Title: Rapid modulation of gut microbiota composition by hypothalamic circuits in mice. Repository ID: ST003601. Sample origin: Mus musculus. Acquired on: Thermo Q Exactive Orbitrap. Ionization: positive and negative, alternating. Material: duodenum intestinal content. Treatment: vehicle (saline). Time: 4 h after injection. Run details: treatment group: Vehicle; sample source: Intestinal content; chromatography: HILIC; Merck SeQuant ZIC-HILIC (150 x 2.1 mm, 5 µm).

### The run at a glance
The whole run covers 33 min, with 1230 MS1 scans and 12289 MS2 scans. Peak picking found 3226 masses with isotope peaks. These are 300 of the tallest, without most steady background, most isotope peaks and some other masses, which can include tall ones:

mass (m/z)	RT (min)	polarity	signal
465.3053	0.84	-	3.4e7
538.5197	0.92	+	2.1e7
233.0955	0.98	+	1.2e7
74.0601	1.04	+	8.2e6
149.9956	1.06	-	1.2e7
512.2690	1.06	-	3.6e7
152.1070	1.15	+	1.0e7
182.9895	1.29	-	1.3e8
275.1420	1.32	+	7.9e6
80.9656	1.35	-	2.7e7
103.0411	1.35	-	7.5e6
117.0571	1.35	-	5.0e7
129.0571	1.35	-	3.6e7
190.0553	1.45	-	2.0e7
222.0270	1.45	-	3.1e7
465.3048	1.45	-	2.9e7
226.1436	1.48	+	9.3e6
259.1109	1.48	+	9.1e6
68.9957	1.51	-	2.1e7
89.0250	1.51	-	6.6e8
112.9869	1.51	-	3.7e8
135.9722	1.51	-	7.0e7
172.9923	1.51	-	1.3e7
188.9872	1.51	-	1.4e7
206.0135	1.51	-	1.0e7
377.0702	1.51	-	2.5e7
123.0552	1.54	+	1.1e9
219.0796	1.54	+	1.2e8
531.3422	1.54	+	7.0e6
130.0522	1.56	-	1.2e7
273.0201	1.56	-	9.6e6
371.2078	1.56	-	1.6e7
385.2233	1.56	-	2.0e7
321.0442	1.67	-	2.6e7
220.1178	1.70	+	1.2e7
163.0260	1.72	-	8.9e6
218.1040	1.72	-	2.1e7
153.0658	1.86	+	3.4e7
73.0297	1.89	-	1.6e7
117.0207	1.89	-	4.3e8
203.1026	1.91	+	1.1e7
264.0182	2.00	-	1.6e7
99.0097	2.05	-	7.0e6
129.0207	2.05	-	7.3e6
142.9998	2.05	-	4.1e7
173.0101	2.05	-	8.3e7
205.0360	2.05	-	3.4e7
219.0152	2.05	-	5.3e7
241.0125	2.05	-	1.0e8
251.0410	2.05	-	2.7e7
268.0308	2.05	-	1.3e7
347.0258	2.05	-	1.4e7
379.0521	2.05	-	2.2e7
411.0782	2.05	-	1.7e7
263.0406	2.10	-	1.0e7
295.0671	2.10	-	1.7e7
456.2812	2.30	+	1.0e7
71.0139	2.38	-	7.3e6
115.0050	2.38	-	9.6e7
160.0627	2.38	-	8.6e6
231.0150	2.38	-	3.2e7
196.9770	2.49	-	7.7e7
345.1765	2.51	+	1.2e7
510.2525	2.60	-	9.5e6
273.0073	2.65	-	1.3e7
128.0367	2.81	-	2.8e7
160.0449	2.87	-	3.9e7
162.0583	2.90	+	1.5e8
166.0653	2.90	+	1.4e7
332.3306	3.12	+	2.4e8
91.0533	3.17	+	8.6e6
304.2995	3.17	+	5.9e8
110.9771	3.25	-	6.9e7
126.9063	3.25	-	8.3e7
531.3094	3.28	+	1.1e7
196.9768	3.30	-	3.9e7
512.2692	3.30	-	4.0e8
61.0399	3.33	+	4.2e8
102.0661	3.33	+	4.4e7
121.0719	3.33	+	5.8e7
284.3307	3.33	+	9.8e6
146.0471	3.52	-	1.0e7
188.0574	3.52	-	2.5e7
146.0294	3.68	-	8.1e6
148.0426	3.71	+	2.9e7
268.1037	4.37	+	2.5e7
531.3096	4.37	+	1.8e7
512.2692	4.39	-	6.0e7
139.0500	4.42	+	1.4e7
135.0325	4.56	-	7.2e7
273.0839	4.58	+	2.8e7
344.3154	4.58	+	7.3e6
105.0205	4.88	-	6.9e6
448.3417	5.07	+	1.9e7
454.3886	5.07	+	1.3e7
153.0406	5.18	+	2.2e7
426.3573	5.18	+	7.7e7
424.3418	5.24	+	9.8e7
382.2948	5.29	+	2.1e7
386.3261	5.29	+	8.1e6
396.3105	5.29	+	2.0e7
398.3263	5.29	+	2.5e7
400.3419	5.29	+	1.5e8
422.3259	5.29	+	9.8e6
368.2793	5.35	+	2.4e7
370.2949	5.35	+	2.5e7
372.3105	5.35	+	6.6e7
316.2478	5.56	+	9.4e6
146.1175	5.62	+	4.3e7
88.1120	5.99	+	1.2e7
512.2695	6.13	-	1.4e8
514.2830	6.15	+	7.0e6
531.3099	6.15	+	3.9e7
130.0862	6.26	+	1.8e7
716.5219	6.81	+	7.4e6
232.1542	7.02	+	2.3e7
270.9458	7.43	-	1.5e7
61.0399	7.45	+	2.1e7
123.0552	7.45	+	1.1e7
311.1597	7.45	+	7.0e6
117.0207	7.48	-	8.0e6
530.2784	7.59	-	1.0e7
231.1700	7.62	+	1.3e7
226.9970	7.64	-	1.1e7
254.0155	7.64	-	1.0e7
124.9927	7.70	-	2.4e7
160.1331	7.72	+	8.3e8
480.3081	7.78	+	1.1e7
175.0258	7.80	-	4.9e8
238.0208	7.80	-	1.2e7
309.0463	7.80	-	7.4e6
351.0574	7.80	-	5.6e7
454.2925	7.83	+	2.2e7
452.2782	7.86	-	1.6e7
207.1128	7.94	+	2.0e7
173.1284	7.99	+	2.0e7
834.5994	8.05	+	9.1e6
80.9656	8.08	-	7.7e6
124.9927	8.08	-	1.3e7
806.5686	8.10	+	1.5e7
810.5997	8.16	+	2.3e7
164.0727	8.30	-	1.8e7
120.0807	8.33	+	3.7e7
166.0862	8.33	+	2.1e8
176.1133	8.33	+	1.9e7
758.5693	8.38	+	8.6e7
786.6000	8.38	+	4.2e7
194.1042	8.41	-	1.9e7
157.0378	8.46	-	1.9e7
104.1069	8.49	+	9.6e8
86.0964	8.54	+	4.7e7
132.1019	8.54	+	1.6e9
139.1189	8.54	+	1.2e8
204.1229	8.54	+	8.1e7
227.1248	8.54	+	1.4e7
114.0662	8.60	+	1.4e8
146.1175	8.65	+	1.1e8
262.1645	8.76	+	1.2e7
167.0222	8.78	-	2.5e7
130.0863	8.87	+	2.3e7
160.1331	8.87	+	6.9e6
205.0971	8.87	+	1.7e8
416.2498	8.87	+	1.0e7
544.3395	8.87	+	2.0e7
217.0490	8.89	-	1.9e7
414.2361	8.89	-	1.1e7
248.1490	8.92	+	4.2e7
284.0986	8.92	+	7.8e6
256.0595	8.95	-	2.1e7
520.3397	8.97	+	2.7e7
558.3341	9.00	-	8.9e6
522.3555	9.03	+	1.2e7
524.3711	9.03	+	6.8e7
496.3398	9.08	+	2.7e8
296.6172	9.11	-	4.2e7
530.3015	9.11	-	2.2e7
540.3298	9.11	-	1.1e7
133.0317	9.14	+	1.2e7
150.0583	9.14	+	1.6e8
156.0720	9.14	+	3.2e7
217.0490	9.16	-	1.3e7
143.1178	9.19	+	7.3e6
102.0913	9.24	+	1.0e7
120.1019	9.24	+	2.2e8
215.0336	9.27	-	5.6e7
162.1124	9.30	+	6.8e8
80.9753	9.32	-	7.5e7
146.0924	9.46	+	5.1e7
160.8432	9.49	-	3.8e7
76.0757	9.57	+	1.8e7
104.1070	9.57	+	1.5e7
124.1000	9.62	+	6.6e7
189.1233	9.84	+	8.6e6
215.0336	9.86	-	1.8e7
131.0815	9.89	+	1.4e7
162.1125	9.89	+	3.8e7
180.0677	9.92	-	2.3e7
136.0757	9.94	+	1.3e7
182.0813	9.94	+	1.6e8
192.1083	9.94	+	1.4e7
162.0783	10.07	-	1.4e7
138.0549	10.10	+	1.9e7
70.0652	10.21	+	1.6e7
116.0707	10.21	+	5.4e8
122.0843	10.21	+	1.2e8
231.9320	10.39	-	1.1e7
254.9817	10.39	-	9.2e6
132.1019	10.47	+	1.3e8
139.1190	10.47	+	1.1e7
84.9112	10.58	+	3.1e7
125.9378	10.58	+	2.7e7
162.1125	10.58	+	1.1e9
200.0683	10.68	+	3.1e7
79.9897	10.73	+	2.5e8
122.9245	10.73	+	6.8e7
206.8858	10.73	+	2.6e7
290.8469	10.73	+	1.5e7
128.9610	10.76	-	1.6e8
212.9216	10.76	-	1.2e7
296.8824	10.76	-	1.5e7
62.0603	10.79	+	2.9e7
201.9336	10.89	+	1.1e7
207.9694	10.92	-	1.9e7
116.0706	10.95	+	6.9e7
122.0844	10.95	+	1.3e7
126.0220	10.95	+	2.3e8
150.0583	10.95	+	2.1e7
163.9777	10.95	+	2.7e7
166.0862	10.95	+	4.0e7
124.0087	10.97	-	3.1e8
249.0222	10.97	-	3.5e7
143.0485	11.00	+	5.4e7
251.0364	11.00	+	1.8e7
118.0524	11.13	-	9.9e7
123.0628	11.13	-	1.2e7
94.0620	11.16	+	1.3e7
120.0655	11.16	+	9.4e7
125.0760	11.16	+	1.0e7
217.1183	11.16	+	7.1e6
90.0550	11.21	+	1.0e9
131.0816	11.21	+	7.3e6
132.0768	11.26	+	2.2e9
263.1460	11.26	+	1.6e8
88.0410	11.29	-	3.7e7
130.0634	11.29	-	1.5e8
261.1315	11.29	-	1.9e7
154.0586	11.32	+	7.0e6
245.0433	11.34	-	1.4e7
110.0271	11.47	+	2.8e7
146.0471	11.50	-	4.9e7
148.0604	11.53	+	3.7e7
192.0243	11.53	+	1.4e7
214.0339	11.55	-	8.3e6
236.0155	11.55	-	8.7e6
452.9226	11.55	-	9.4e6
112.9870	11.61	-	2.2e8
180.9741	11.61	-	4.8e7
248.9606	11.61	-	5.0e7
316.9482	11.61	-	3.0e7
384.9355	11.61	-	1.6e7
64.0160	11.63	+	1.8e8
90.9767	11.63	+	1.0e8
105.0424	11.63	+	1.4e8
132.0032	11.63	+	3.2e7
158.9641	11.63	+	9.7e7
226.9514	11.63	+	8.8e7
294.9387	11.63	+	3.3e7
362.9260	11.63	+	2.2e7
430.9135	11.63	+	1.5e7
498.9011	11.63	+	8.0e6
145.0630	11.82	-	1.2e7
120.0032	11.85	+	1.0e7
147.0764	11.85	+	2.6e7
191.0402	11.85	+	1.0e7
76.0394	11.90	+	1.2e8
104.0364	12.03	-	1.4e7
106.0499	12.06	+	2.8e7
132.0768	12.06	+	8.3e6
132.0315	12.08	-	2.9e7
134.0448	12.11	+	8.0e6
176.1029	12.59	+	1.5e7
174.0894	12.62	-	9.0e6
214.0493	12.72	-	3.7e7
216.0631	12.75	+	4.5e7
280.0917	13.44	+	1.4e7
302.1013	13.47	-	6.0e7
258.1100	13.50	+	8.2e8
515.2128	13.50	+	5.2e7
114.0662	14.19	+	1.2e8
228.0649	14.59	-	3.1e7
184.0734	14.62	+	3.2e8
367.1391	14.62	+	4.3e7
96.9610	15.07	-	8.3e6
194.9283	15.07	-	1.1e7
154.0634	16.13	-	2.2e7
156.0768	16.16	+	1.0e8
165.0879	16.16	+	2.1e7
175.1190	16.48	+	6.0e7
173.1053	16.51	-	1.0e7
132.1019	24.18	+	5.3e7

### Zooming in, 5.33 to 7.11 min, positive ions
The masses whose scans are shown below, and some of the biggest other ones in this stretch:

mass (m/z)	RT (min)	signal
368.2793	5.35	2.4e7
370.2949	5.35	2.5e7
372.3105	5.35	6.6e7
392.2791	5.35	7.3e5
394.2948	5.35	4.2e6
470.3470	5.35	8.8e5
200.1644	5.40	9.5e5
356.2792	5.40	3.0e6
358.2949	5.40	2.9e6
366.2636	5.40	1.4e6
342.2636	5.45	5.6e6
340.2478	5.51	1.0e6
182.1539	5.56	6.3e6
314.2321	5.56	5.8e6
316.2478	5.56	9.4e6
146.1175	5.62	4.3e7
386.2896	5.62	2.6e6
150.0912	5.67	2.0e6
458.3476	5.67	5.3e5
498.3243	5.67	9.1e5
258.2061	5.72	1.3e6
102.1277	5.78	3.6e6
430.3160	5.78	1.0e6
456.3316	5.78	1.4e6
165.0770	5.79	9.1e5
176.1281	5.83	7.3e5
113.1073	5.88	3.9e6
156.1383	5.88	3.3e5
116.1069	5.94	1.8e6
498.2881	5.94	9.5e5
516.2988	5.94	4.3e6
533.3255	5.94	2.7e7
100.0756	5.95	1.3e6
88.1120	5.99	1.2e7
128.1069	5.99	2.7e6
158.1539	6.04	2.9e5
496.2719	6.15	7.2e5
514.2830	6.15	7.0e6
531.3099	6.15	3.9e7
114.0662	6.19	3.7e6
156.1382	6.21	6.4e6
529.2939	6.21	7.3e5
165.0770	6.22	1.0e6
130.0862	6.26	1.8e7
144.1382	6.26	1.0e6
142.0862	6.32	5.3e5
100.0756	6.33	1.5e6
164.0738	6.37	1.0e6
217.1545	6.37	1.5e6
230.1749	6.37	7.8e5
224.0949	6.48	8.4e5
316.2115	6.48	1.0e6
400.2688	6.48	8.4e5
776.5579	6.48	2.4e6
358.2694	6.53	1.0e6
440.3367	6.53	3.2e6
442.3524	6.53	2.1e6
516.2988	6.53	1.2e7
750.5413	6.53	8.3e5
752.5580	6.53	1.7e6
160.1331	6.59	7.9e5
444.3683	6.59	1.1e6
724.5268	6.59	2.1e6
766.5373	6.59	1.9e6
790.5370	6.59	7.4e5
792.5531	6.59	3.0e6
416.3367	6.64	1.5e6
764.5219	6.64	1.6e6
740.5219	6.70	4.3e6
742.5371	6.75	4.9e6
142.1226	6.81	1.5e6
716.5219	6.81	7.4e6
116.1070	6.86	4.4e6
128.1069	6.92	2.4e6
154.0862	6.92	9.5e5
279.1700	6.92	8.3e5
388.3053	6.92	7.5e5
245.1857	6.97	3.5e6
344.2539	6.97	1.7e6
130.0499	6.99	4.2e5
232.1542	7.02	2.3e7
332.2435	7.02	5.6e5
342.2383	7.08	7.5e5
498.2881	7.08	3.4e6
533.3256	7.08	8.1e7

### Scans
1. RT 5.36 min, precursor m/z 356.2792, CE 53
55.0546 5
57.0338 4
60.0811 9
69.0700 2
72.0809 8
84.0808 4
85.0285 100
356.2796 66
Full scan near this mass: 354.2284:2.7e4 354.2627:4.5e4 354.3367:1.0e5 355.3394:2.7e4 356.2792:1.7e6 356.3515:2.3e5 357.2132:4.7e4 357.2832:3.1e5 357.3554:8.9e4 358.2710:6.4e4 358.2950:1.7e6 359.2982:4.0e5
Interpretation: Assigned product ions: 85.0285 C4H5O2+, 72.0809 C4H10N+, 60.0811 C3H10N+. Ion formula C20H38NO4+; adduct and structure open. Estimated probability 1.00. Class: Fatty Acyls.

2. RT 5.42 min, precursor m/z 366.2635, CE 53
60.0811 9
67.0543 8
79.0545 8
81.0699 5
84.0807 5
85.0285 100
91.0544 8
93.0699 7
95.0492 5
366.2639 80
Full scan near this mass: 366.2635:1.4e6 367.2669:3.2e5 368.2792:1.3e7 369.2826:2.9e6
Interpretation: Fragments: 85.0285 C4H5O2+, 79.0545 C6H7+, 67.0543 C5H7+, 60.0811 C3H10N+. Ion formula C21H36NO4+; adduct and structure open. Estimated probability 0.97.

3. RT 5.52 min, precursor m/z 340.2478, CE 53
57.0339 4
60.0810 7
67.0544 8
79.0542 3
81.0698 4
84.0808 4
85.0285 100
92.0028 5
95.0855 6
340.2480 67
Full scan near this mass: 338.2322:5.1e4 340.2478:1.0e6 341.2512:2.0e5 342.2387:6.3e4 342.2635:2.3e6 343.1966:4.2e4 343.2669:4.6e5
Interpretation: Ion formula C19H34NO4+; adduct and structure open. Estimated probability 1.00. Class: Fatty Acyls.

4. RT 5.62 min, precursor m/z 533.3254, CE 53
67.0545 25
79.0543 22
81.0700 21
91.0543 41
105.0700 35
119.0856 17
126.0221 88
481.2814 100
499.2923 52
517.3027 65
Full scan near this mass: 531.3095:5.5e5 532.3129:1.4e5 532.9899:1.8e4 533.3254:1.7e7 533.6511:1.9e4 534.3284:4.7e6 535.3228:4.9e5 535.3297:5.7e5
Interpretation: Tentative composition C26H49N2O7S+. Estimated probability 0.71.

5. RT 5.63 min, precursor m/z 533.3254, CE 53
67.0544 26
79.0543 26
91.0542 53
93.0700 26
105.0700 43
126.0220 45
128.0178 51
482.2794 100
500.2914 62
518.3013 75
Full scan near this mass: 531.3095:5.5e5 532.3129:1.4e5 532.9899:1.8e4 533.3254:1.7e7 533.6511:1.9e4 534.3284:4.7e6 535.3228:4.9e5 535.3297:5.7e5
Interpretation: Assigned product ions: 126.0220 C2H8NO3S+, 91.0542 C7H7+. Tentative composition C26H49N2O7S+. Estimated probability 0.53.

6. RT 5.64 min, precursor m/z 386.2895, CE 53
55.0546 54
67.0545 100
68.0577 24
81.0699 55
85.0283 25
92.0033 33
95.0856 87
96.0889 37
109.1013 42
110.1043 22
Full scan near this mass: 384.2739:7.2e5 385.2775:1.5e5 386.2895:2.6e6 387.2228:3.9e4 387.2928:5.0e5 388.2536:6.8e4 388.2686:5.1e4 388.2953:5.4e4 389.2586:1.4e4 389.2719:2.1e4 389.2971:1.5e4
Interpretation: Ion formula C21H40NO5+; adduct and structure open. A better scan would help confirm this. Estimated probability 0.98.

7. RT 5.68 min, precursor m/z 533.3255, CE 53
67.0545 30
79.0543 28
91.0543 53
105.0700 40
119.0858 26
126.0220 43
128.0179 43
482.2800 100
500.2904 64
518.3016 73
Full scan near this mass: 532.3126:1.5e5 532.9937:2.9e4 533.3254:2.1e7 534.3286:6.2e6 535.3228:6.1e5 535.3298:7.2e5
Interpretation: Fragment formulas: 126.0220 C2H8NO3S+, 119.0858 C9H11+, 105.0700 C8H9+, 91.0543 C7H7+, 79.0543 C6H7+, 67.0545 C5H7+. [M+NH4]+ of C26H45NO7S; a weak lead is Taurocholic acid, CC(CCC(=O)NCCS(=O)(=O)O)C1CCC2C3C(O)CC4CC(O)CCC4(C)C3CC(O)C12C or something close to it. Estimated probability 0.53.

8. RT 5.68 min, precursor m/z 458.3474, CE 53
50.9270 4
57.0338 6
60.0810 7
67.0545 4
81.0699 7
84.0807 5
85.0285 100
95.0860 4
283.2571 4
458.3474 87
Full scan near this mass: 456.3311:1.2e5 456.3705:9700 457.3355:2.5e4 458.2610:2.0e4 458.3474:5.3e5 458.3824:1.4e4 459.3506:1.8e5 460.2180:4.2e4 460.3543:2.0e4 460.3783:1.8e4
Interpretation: Fragment formulas: 85.0285 C4H5O2+, 81.0699 C6H9+, 60.0810 C3H10N+, 57.0338 C3H5O+. [M+H]+ of CAR 18:1;O2, C25H47NO6 (rule-based lipid annotation).

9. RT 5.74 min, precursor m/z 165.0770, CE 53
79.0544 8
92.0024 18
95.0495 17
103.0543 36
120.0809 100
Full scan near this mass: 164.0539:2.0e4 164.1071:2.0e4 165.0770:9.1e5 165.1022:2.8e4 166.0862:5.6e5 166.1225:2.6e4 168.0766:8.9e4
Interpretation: Tentative composition C7H9N4O+. A better scan would help confirm this. Some main peaks are unassigned, so the spectrum may be mixed.

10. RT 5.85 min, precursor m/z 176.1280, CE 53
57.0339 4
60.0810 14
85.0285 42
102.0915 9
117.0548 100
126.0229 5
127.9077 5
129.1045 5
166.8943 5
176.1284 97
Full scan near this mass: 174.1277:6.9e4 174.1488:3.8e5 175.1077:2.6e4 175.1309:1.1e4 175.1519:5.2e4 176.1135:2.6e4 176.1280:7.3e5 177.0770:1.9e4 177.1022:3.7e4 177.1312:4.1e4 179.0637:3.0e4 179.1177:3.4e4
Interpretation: Assigned ions: 117.0548 C5H9O3+, 85.0285 C4H5O2+. Ion C8H18NO3+, likely [M]+ of C8H18NO3; structure open. Estimated probability 0.81.
Ranked candidates for C8H18NO3 [M]+:
  [(2R)-2-hydroxy-4-methoxy-4-oxobutyl]-trimethylazanium, COC(=O)CC(O)C[N+](C)(C)C: 0.49
  not listed: 0.51

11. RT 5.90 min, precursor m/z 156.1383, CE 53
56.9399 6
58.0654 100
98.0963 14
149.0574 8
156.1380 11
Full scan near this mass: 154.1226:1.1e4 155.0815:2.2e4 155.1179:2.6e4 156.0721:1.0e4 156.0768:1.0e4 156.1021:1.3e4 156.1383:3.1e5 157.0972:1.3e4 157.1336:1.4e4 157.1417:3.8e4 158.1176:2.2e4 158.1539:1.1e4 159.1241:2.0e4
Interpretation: Peaks explained: 98.0963 C6H12N+, 58.0654 C3H8N+. Ion C9H18NO+, likely [M+H]+ of C9H17NO; structure open. Estimated probability 0.77.
Ranked candidates for C9H17NO [M+H]+:
  Triacetonamine, CC1(C)CC(=O)CC(C)(C)N1: 0.27
  not listed: 0.73

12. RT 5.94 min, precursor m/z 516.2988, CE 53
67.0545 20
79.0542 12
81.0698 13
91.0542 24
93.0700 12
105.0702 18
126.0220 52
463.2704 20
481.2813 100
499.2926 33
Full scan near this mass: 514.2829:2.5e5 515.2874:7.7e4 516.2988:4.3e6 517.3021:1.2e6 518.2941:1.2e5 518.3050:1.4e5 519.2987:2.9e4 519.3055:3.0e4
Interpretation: This mass peaks at the same time as that of scan 7, and the two masses fit one molecule, C26H45NO7S, as [M+NH4]+ there and [M+H]+ here. So this ion is probably C26H46NO7S+.

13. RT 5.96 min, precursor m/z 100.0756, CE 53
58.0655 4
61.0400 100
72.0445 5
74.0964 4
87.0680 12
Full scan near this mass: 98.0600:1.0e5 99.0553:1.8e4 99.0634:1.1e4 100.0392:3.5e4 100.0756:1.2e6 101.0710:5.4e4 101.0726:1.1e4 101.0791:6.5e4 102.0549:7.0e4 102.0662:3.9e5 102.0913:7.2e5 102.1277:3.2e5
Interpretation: Fragments: 72.0445 C3H6NO+, 58.0655 C3H8N+. Ion C5H10NO+, likely [M+H]+ of C5H9NO; structure open. Some main peaks are unassigned, so the spectrum may be mixed.

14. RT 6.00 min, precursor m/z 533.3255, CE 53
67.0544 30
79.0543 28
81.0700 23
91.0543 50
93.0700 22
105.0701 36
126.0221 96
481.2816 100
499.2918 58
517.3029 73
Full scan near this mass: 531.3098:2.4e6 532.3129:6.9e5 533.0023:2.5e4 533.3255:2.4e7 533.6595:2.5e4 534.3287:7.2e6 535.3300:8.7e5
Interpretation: Assigned ions: 126.0221 C2H8NO3S+, 105.0701 C8H9+, 91.0543 C7H7+, 67.0544 C5H7+. Tentative composition C26H49N2O7S+. Estimated probability 0.71.

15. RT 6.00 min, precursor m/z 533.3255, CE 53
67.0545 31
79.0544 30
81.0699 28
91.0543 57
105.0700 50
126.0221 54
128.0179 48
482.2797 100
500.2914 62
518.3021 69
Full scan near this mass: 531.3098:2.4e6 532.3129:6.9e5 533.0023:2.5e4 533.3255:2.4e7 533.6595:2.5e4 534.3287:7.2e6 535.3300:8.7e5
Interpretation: Assigned product ions: 126.0221 C2H8NO3S+, 91.0543 C7H7+. Tentative composition C26H49N2O7S+. Estimated probability 0.53.

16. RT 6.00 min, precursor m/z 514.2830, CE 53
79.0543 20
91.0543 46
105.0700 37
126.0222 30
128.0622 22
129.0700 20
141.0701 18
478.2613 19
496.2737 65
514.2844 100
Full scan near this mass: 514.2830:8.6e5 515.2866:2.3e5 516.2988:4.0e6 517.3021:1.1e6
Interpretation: Mass differences fit H2O to 496.2737, 2 H2O to 478.2613. Fragment formulas: 496.2737 C26H42NO6S+, 126.0222 C2H8NO3S+, 105.0700 C8H9+, 91.0543 C7H7+. Tentative composition C26H44NO7S+. Estimated probability 0.76.

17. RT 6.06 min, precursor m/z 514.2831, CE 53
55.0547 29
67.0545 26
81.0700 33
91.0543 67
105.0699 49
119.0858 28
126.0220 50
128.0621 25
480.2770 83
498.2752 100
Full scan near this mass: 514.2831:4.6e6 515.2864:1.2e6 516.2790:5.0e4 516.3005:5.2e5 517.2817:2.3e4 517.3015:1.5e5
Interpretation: Tentative composition C26H44NO7S+. A better scan would help confirm this. Estimated probability 0.75.

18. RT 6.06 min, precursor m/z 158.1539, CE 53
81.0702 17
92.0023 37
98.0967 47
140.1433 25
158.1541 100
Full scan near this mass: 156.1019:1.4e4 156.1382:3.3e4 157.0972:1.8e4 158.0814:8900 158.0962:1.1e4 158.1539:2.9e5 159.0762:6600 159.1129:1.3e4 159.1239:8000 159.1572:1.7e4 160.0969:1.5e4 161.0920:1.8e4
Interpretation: Fragments: 140.1433 C9H18N+, 98.0967 C6H12N+, 81.0702 C6H9+. Ion formula C9H20NO+; adduct and structure open. Estimated probability 0.99.
Ranked candidates for C9H19NO [M+H]+:
  Pinidinol, CC(O)CC1CCCC(C)N1: 0.23
  not listed: 0.77

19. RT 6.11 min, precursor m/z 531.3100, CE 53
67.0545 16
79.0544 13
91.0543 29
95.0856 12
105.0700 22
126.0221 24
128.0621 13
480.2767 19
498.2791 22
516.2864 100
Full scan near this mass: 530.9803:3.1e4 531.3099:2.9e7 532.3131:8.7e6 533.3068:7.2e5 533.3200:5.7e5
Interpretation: Tentative composition C26H47N2O7S+. Another ion of the same compound would help confirm this. Estimated probability 0.64.

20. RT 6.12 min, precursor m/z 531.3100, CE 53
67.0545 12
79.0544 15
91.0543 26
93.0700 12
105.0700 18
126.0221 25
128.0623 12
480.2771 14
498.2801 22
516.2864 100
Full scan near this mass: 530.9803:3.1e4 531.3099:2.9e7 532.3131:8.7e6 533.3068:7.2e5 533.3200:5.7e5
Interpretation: Tentative composition C26H47N2O7S+. Another ion of the same compound would help confirm this. Estimated probability 0.64.

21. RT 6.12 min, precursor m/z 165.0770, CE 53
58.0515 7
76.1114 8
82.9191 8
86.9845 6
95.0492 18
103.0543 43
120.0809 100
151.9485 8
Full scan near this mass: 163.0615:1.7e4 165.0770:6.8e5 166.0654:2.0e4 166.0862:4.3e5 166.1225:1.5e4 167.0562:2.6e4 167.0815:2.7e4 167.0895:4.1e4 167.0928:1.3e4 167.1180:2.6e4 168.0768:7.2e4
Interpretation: Ion formula C7H9N4O+; adduct and structure open. A better scan would help confirm this. Some main peaks are unassigned, so the spectrum may be mixed.

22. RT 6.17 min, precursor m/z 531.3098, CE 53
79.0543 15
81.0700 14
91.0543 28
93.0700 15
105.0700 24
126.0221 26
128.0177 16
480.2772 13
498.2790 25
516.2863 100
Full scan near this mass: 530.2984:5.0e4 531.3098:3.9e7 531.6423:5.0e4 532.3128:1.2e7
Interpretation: Ranked ion formulas (unconfirmed): C26H47N2O7S+ 0.64. Top candidate: [M+NH4]+ of C26H43NO7S. Assuming C26H47N2O7S+: peaks explained: 126.0221 C2H8NO3S+, 105.0700 C8H9+, 93.0700 C7H9+, 91.0543 C7H7+. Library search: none.

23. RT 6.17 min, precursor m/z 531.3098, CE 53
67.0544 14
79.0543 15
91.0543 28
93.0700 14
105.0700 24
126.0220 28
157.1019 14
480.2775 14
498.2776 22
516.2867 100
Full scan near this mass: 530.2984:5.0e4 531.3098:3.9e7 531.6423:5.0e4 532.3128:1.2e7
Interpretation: Tentative composition C26H47N2O7S+. Another ion of the same compound would help confirm this. Estimated probability 0.52.

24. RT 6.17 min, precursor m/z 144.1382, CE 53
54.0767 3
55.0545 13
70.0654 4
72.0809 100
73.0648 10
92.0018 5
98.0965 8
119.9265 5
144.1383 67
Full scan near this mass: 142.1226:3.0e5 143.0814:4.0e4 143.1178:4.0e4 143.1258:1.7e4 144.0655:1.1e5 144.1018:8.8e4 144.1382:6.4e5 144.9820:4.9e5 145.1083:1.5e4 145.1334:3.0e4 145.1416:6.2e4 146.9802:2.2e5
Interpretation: Fragment formulas: 72.0809 C4H10N+, 55.0545 C4H7+. Ion C8H18NO+, likely [M+H]+ of C8H17NO; structure open. Estimated probability 0.72.

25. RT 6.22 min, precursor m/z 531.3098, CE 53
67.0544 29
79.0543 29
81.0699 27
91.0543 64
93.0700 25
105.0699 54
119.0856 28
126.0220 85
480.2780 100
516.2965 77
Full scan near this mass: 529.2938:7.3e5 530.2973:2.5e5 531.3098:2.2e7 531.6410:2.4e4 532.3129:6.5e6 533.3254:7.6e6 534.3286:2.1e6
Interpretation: Tentative composition C26H47N2O7S+. Another ion of the same compound would help confirm this. Estimated probability 0.69.

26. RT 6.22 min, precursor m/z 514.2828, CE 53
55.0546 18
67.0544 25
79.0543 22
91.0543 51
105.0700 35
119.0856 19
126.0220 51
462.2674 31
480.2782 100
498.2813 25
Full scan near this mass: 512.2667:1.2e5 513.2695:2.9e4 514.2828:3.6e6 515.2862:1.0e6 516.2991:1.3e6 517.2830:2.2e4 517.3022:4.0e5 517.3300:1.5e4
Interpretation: Appears at about the same time as scan 19, and together they fit one molecule, C26H43NO7S, as [M+NH4]+ there and [M+H]+ here. That would make the ion C26H44NO7S+.

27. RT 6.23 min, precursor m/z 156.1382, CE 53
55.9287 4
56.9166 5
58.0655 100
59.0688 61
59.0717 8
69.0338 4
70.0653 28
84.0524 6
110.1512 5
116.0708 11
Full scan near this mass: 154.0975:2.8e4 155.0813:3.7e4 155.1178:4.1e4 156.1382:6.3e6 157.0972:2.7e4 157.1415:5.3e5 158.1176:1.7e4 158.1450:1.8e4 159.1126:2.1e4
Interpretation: Likely Triacetonamine, CC1(C)CC(=O)CC(C)(C)N1 (C9H17NO, [M+H]+). Estimated probability 0.85.
Ranked candidates for C9H17NO [M+H]+:
  Triacetonamine, CC1(C)CC(=O)CC(C)(C)N1: 0.85
  not listed: 0.15

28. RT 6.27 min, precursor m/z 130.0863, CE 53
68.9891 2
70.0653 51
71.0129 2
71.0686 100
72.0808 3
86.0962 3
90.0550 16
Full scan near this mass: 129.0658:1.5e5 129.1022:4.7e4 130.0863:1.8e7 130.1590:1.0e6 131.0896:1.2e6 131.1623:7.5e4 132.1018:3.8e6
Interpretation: Mass differences fit C2H4O2 to 70.0653. Fragment formulas: 90.0550 C3H8NO2+, 70.0653 C4H8N+. Ion C6H12NO2+, likely [M+H]+ of C6H11NO2; structure open. Some main peaks are unassigned, so the spectrum may be mixed.

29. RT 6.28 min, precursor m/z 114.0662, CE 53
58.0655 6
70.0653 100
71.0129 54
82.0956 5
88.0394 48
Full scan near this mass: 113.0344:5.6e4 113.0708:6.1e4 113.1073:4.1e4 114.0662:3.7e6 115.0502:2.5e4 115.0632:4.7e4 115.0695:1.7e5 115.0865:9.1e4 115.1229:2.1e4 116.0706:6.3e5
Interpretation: Ion C4H8N3O+, likely [M+H]+ of C4H7N3O; structure open.

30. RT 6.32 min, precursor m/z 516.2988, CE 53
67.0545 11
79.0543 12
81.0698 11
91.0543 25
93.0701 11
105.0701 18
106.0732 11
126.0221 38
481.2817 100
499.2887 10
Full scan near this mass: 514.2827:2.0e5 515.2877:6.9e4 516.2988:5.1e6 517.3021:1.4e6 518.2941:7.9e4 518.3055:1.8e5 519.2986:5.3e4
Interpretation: Peaks explained: 126.0221 C2H8NO3S+, 105.0701 C8H9+, 93.0701 C7H9+, 91.0543 C7H7+, 81.0698 C6H9+, 79.0543 C6H7+. Ion formula C26H46NO7S+; adduct and structure open. Estimated probability 0.92.

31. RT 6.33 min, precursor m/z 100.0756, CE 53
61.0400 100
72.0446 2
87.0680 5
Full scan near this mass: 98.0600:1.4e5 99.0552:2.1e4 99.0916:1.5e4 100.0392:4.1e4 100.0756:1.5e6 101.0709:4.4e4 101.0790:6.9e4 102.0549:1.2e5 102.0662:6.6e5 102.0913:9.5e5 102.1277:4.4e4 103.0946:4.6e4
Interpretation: Tentative composition C5H10NO+. Some main peaks are unassigned, so the spectrum may be mixed.

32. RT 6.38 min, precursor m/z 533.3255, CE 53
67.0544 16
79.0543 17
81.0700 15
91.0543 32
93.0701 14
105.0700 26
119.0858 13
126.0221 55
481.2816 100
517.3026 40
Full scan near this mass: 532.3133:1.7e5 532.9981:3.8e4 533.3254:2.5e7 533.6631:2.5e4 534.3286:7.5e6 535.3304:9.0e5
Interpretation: Fragment formulas: 126.0221 C2H8NO3S+, 105.0700 C8H9+, 91.0543 C7H7+, 79.0543 C6H7+. Tentative composition C26H49N2O7S+. Estimated probability 0.71.

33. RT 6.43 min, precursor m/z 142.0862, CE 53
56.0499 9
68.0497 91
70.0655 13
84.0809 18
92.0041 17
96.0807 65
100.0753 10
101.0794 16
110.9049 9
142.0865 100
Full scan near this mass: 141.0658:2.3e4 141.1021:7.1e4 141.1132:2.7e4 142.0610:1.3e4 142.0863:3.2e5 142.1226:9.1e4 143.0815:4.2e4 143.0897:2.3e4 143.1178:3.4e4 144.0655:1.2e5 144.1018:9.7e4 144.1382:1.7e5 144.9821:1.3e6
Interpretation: Fragments: 96.0807 C6H10N+, 84.0809 C5H10N+, 70.0655 C4H8N+, 68.0497 C4H6N+. Ion formula C7H12NO2+; adduct and structure open. Estimated probability 1.00.

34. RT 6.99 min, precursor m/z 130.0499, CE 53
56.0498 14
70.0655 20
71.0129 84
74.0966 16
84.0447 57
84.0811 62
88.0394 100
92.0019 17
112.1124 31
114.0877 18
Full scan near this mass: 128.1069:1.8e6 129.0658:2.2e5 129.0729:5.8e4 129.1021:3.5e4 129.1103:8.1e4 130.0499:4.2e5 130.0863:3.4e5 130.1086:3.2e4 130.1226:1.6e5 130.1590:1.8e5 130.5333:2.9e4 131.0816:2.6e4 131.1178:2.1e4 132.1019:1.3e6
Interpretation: Fragments: 88.0394 C3H6NO2+, 84.0447 C4H6NO+, 71.0129 C3H3O2+, 56.0498 C3H6N+. Ion formula C5H8NO3+; adduct and structure open. Estimated probability 0.94.

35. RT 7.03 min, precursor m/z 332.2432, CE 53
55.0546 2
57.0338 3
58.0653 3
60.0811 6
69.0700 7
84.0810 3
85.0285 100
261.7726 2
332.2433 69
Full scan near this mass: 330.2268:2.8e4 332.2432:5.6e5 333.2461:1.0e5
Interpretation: Fragment formulas: 85.0285 C4H5O2+, 69.0700 C5H9+, 60.0811 C3H10N+. Level 3: CAR 10:0;O | C17H33NO5 | [M+H]+.

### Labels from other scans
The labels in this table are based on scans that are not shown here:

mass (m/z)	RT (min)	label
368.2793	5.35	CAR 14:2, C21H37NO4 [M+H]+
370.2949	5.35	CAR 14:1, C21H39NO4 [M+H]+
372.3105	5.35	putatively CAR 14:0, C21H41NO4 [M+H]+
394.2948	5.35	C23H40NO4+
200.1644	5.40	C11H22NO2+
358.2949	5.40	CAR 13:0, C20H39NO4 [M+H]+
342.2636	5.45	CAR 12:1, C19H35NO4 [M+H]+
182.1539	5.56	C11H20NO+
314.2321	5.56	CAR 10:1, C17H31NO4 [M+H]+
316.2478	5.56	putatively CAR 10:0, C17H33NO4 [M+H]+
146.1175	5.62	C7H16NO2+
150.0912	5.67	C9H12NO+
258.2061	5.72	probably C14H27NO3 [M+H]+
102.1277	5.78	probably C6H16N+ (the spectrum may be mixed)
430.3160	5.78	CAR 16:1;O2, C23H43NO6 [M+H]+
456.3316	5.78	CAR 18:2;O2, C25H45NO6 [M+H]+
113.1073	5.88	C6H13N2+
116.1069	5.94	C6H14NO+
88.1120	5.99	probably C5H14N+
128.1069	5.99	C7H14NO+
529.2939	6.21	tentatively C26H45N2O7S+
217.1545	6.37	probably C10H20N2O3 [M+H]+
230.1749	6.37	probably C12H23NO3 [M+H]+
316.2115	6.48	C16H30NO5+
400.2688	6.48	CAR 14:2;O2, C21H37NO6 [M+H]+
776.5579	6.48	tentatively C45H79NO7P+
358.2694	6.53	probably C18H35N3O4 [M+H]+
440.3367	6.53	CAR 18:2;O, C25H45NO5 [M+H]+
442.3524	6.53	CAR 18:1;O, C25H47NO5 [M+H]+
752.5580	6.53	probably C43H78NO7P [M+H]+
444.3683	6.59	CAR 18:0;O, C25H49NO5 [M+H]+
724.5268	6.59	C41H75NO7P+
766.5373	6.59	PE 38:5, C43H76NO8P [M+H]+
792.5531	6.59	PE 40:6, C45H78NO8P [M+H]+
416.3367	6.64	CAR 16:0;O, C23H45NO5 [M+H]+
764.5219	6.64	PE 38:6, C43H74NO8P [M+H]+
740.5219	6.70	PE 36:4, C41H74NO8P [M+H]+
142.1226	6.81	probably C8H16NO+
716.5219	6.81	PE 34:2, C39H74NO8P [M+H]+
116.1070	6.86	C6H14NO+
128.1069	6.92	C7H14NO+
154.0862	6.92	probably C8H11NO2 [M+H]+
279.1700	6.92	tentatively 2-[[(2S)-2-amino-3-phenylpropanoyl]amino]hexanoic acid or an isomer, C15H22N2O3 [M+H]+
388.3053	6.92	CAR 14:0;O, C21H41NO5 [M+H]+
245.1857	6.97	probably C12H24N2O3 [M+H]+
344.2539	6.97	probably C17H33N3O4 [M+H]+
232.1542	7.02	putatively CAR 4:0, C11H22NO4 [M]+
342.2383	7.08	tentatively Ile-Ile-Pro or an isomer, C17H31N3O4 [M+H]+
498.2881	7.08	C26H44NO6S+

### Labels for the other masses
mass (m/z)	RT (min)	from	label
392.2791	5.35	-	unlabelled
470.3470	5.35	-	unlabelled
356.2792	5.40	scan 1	C20H38NO4+
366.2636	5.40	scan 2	C21H36NO4+
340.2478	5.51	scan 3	C19H34NO4+
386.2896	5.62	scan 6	probably C21H40NO5+
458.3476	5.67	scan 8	CAR 18:1;O2, C25H47NO6 [M+H]+
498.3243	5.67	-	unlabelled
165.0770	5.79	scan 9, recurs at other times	tentatively C7H9N4O+ (the spectrum may be mixed) (perhaps background, or a peak's tail)
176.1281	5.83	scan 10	probably C8H18NO3 [M]+
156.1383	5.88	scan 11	probably C9H17NO [M+H]+
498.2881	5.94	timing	probably [M+H-H2O]+ of the molecule that gives 533.3255 (tentatively Taurocholic acid or an isomer)
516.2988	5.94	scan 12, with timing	probably [M+H]+ of the molecule that gives 533.3255 (tentatively Taurocholic acid or an isomer)
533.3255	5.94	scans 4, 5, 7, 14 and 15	tentatively Taurocholic acid or an isomer, C26H45NO7S [M+NH4]+
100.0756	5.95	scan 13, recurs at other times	probably C5H9NO [M+H]+ (the spectrum may be mixed) (perhaps background, or a peak's tail)
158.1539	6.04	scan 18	C9H20NO+
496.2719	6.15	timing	probably [M+H-H2O]+ of the molecule that gives 531.3099 (tentatively C26H43NO7S)
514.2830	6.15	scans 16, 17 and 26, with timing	probably [M+H]+ of the molecule that gives 531.3099 (tentatively C26H43NO7S)
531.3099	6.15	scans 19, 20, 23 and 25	tentatively C26H47N2O7S+, which with 514.2830 and 496.2719 fits [M+NH4]+ of C26H43NO7S
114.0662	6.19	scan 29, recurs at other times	probably C4H7N3O [M+H]+ (perhaps background, or a peak's tail)
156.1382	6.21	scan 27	likely Triacetonamine, C9H17NO [M+H]+, usually a lab contaminant
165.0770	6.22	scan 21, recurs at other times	probably C7H9N4O+ (the spectrum may be mixed) (perhaps background, or a peak's tail)
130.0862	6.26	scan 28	probably C6H11NO2 [M+H]+ (the spectrum may be mixed)
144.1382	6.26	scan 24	probably C8H17NO [M+H]+
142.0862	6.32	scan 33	C7H12NO2+
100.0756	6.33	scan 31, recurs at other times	tentatively C5H10NO+ (the spectrum may be mixed) (perhaps background, or a peak's tail)
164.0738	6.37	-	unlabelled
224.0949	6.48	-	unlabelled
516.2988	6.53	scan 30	C26H46NO7S+
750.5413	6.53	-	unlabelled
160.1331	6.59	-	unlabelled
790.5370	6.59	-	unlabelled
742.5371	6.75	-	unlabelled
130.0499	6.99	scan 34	C5H8NO3+
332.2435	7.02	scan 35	CAR 10:0;O, C17H33NO5 [M+H]+
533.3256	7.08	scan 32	tentatively C26H49N2O7S+

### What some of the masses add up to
- At 5.94 min, 3 masses probably come from one molecule, tentatively Taurocholic acid or an isomer (C26H45NO7S): 533.3255 [M+NH4]+, 516.2988 [M+H]+ and 498.2881 [M+H-H2O]+.
- At 6.15 min, 3 masses probably come from one molecule, C26H43NO7S: 531.3099 [M+NH4]+, 514.2830 [M+H]+ and 496.2719 [M+H-H2O]+.